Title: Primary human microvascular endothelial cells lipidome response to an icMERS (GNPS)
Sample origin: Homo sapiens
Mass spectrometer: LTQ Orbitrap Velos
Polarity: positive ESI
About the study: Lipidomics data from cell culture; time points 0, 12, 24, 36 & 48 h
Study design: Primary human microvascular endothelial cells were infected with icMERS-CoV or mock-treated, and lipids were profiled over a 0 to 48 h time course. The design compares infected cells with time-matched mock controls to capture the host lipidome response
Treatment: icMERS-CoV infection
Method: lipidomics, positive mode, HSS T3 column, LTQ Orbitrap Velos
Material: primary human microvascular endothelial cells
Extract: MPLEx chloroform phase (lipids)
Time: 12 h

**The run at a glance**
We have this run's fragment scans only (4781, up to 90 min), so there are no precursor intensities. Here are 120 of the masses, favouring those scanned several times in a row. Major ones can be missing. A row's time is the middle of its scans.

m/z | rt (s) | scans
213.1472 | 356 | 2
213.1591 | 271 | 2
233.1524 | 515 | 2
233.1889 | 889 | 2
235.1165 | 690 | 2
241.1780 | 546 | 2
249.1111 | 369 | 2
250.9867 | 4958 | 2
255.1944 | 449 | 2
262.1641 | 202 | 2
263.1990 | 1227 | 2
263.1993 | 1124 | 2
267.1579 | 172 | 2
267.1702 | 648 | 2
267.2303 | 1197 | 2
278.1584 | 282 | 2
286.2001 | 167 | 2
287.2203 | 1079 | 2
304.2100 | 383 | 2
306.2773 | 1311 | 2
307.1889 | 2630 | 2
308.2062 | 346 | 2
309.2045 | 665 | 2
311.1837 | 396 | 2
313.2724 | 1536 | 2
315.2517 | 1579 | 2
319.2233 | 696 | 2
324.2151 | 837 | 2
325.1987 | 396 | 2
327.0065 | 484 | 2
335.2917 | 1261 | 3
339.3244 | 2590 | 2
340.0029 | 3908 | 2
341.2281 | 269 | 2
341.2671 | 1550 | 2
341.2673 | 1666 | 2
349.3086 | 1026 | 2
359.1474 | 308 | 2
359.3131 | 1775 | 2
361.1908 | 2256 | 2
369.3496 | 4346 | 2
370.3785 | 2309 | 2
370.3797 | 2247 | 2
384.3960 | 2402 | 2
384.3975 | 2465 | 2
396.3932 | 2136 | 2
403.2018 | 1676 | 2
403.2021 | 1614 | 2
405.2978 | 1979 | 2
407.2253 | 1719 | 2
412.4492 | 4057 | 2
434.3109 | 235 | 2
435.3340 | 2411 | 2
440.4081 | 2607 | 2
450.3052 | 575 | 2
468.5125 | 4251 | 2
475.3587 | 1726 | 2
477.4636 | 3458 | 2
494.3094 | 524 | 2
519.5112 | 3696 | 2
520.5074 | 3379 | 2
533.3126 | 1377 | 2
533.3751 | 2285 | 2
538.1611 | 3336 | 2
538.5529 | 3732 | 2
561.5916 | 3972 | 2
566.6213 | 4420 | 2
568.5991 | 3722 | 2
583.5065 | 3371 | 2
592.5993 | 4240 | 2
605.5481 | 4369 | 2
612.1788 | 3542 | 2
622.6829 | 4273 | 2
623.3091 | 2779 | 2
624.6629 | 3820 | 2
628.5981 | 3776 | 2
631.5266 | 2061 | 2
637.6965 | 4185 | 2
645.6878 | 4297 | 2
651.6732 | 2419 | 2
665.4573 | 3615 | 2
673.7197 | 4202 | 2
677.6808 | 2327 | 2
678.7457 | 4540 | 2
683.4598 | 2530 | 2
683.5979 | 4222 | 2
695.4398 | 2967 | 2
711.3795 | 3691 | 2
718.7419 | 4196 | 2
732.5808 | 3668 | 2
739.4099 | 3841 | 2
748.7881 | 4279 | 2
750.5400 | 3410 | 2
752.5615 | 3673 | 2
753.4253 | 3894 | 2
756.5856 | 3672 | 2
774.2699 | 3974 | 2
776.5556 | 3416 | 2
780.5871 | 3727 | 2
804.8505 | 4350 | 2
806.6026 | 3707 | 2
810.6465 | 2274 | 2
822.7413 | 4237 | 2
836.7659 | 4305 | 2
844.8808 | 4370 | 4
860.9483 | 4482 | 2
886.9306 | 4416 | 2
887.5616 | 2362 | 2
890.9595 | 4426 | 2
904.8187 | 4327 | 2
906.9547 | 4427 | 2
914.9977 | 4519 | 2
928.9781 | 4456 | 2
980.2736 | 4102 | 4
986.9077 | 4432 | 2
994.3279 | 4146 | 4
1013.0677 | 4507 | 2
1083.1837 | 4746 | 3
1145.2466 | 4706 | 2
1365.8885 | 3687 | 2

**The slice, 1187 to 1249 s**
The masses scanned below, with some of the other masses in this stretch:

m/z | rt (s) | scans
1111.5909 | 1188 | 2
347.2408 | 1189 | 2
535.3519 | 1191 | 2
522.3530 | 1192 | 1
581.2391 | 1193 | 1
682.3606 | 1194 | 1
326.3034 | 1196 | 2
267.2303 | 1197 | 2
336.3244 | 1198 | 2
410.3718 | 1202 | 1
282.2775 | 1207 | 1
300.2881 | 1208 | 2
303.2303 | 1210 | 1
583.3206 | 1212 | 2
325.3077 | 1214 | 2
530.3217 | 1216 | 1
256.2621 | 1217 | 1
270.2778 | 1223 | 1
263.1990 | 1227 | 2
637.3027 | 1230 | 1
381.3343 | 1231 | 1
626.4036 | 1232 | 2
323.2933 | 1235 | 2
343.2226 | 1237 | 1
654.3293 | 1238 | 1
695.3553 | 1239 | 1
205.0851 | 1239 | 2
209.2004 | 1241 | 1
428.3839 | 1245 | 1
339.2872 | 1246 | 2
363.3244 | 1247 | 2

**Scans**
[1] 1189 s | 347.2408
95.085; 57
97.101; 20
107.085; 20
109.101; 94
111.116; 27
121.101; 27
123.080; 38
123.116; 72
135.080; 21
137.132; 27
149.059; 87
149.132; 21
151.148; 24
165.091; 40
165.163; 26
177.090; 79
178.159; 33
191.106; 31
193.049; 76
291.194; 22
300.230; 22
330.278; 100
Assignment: Small ions: 165.163 C12H21+, 151.148 C11H19+, 149.132 C11H17+, 137.132 C10H17+, 123.116 C9H15+, 123.080 C8H11O+, 121.101 C9H13+, 111.116 C8H15+, 109.101 C8H13+, 107.085 C8H11+, 97.101 C7H13+, 95.085 C7H11+. Formula: undetermined. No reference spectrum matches.

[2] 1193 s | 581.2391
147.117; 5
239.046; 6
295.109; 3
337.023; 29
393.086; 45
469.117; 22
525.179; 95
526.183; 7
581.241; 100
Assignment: Mass differences fit C4H8 to 525.179. Tentative formulas, best first: C23H42NaO15+, score 0.53. The first would be C23H42O15 as [M+Na]+. If C23H42NaO15+: assigned product ions: 525.179 C19H34NaO15+, 469.117 C15H26NaO15+, 393.086 C11H21O15+, 147.117 C11H15+. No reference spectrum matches.

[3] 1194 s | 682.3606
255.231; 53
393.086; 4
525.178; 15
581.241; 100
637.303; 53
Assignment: Mass differences fit C2H7N to 637.303. Tentative formulas, best first: C31H56NO15+, score 0.82. If C31H56NO15+: assigned ions: 637.303 C29H49O15+, 581.241 C25H41O15+, 525.178 C21H33O15+, 393.086 C11H21O15+, 255.231 C16H31O2+. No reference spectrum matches.

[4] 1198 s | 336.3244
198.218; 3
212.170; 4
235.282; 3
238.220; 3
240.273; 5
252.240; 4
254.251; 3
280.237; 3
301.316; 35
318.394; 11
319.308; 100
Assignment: The ion is C22H42NO+. A better scan would help confirm this. Some main peaks are unassigned, so the spectrum may be mixed.

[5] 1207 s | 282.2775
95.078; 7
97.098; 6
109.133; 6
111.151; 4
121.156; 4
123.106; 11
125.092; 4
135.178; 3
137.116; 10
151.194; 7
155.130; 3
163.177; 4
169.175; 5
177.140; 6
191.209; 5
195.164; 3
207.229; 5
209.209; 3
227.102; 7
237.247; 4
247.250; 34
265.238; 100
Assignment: Best ion formula, uncertain: C18H36NO+.

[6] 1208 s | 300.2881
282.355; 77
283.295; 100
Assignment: The ion is C18H38NO2+. Some main peaks are unassigned, so the spectrum may be mixed.

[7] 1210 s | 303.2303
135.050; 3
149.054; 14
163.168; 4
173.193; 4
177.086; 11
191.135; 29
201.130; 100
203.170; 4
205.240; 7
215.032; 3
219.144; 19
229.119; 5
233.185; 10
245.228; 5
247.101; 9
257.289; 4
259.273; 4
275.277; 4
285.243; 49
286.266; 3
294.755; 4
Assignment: The ion is C20H31O2+. A better scan would help confirm this. Some main peaks are unassigned, so the spectrum may be mixed.

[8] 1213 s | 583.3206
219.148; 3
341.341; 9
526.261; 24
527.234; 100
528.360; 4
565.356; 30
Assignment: The ion is C32H48NaO8+. A better scan would help confirm this. Some main peaks are unassigned, so the spectrum may be mixed.

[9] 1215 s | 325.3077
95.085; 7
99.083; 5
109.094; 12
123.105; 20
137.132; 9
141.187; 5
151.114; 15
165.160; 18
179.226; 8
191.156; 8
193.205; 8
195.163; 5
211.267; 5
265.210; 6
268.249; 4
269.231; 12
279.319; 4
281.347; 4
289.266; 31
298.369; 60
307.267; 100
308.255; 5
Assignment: The ion is C21H41O2+. A better scan would help confirm this. Some main peaks are unassigned, so the spectrum may be mixed.

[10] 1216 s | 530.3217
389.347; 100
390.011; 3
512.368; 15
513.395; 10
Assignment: The ion is C27H49NO7P+. A better scan would help confirm this.

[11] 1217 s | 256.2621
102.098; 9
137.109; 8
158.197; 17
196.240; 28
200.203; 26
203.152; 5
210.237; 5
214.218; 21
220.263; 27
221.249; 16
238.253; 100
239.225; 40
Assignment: Mass differences fit H2O to 238.253. Tentative formulas, best first: C16H34NO+, score 0.87. The first would be C16H33NO as [M+H]+. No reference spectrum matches.

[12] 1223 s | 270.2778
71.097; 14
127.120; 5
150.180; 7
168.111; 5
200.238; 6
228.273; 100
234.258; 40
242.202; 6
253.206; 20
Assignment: Best ion formula, uncertain: C17H36NO+.

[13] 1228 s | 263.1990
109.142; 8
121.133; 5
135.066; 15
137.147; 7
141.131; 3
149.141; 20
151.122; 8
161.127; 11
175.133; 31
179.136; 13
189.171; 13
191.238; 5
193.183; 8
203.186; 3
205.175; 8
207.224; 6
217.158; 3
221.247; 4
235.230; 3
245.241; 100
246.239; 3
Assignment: The ion is C17H27O2+. A better scan would help confirm this. Some main peaks are unassigned, so the spectrum may be mixed.

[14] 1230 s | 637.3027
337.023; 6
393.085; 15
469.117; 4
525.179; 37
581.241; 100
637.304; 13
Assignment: Best ion formula, uncertain: C33H51O8P2+. Another ion of the same compound would help confirm this.
Peak formulas, by exact mass:
m/z 637.304 C33H51O8P2+ precursor
m/z 581.241 C29H43O8P2+ loss of C4H8
m/z 525.179 C25H35O8P2+
m/z 469.117 C21H27O8P2+
m/z 393.085 C15H23O8P2+
m/z 337.023 C11H15O8P2+

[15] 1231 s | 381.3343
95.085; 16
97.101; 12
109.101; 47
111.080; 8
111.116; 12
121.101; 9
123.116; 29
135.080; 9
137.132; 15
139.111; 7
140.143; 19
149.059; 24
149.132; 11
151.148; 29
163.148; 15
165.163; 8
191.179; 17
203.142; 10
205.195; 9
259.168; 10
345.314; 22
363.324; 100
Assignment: Likely formula C24H44O3 ([M+H]+, ion C24H45O3+).
Peak formulas, by exact mass:
m/z 363.324 C24H43O2+ loss of H2O
m/z 345.314 C24H41O+ loss of 2 H2O
m/z 205.195 C15H25+
m/z 203.142 C14H19O+
m/z 191.179 C14H23+
m/z 165.163 C12H21+
m/z 163.148 C12H19+
m/z 151.148 C11H19+
m/z 149.132 C11H17+
m/z 139.111 C9H15O+
m/z 137.132 C10H17+
m/z 135.080 C9H11O+
m/z 123.116 C9H15+
m/z 121.101 C9H13+
m/z 111.116 C8H15+
m/z 111.080 C7H11O+
m/z 109.101 C8H13+
m/z 97.101 C7H13+
m/z 95.085 C7H11+

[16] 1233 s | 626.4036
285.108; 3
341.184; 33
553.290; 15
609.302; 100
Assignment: The ion is C37H56NO7+. A better scan would help confirm this. Some main peaks are unassigned, so the spectrum may be mixed.

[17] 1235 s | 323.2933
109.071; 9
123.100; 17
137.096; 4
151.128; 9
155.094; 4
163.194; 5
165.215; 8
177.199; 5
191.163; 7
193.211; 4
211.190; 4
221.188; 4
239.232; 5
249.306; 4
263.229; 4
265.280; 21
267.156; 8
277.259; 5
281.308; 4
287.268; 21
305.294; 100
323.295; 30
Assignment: The ion is C21H39O2+. A better scan would help confirm this. Some main peaks are unassigned, so the spectrum may be mixed.

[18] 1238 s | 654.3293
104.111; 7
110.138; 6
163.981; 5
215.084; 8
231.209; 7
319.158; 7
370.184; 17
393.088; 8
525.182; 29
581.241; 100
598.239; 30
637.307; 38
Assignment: Best ion formula, uncertain: C33H54NO8P2+.
Peak formulas, by exact mass:
m/z 581.241 C29H43O8P2+ loss of C4H11N
m/z 319.158 C15H29O3P2+
m/z 215.084 C17H11+
Chance of each structure for C33H50O8P2 [M+NH4]+:
CC(C)(C)c1ccc(OP2(=O)OCC3(CO2)COP(=O)(Oc2ccc(C(C)(C)C)cc2C(C)(C)C)OC3)c(C(C)(C)C)c1: 33%
other: 67%

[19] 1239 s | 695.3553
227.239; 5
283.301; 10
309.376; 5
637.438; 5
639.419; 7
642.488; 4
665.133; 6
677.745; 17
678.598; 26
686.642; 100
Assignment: Best ion formula, uncertain: C35H57N2O8P2+. Another ion of the same compound would help confirm this. Some main peaks are unassigned, so the spectrum may be mixed.

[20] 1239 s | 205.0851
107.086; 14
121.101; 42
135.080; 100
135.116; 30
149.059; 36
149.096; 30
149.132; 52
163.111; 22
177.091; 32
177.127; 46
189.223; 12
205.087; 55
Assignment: Best ion formula, uncertain: C12H13O3+.
Peak formulas, by exact mass:
m/z 205.087 C12H13O3+ precursor
m/z 177.091 C11H13O2+ loss of CO
m/z 149.096 C10H13O+ loss of C2O2
m/z 149.059 C9H9O2+ loss of C3H4O
m/z 135.080 C9H11O+ loss of C3H2O2
m/z 121.101 C9H13+ loss of C3O3
m/z 107.086 C8H11+ loss of C4H2O3

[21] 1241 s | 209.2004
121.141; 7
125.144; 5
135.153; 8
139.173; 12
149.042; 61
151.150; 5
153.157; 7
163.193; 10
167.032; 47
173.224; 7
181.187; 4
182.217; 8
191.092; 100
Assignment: The ion is C13H25N2+. A better scan would help confirm this. Some main peaks are unassigned, so the spectrum may be mixed.

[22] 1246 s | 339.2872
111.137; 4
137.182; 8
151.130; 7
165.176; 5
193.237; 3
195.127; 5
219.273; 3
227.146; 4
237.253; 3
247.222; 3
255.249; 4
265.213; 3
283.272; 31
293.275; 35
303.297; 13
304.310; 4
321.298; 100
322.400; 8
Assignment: The ion is C21H39O3+. A better scan would help confirm this. Some main peaks are unassigned, so the spectrum may be mixed.

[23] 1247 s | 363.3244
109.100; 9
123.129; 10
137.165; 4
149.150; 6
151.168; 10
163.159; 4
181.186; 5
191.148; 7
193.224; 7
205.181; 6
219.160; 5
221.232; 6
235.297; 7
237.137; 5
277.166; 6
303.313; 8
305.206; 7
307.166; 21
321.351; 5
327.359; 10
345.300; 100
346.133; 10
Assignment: Best ion formula, uncertain: C24H43O2+. A better scan would help confirm this. Some main peaks are unassigned, so the spectrum may be mixed.

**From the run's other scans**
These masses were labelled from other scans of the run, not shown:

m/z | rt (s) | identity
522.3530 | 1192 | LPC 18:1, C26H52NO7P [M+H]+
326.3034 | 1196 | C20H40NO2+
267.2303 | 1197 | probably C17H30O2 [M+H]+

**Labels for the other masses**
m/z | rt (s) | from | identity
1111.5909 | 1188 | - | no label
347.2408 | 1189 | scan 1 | no label
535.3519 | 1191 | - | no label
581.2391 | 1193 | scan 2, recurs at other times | no label (perhaps background, or a peak's tail)
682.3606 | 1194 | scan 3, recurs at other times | no label (perhaps background, or a peak's tail)
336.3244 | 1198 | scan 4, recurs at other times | probably C22H42NO+ (the spectrum may be mixed) (perhaps background, or a peak's tail)
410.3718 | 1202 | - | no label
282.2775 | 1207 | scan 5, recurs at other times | tentatively C18H36NO+ (perhaps background, or a peak's tail)
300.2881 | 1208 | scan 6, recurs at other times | probably C18H38NO2+ (the spectrum may be mixed) (perhaps background, or a peak's tail)
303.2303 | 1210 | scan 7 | probably C20H31O2+ (the spectrum may be mixed)
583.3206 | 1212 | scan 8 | probably C32H48NaO8+ (the spectrum may be mixed)
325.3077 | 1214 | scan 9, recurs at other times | probably C21H41O2+ (the spectrum may be mixed) (perhaps background, or a peak's tail)
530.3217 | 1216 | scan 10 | probably C27H49NO7P+
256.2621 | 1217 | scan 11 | no label
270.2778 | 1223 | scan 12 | tentatively C17H36NO+
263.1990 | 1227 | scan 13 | probably C17H27O2+ (the spectrum may be mixed)
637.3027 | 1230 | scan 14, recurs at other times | tentatively C33H51O8P2+ (perhaps background, or a peak's tail)
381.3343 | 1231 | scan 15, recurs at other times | probably C24H44O3 [M+H]+ (perhaps background, or a peak's tail)
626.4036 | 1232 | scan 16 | probably C37H56NO7+ (the spectrum may be mixed)
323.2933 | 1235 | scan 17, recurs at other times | probably C21H39O2+ (the spectrum may be mixed) (perhaps background, or a peak's tail)
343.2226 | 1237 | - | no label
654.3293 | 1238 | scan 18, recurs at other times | tentatively C33H54NO8P2+ (perhaps background, or a peak's tail)
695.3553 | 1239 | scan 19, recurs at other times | tentatively C35H57N2O8P2+ (the spectrum may be mixed) (perhaps background, or a peak's tail)
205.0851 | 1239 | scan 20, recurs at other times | tentatively C12H13O3+ (perhaps background, or a peak's tail)
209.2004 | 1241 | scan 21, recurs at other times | probably C13H25N2+ (the spectrum may be mixed) (perhaps background, or a peak's tail)
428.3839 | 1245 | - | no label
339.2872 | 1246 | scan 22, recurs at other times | probably C21H39O3+ (the spectrum may be mixed) (perhaps background, or a peak's tail)
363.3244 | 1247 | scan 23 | tentatively C24H43O2+ (the spectrum may be mixed)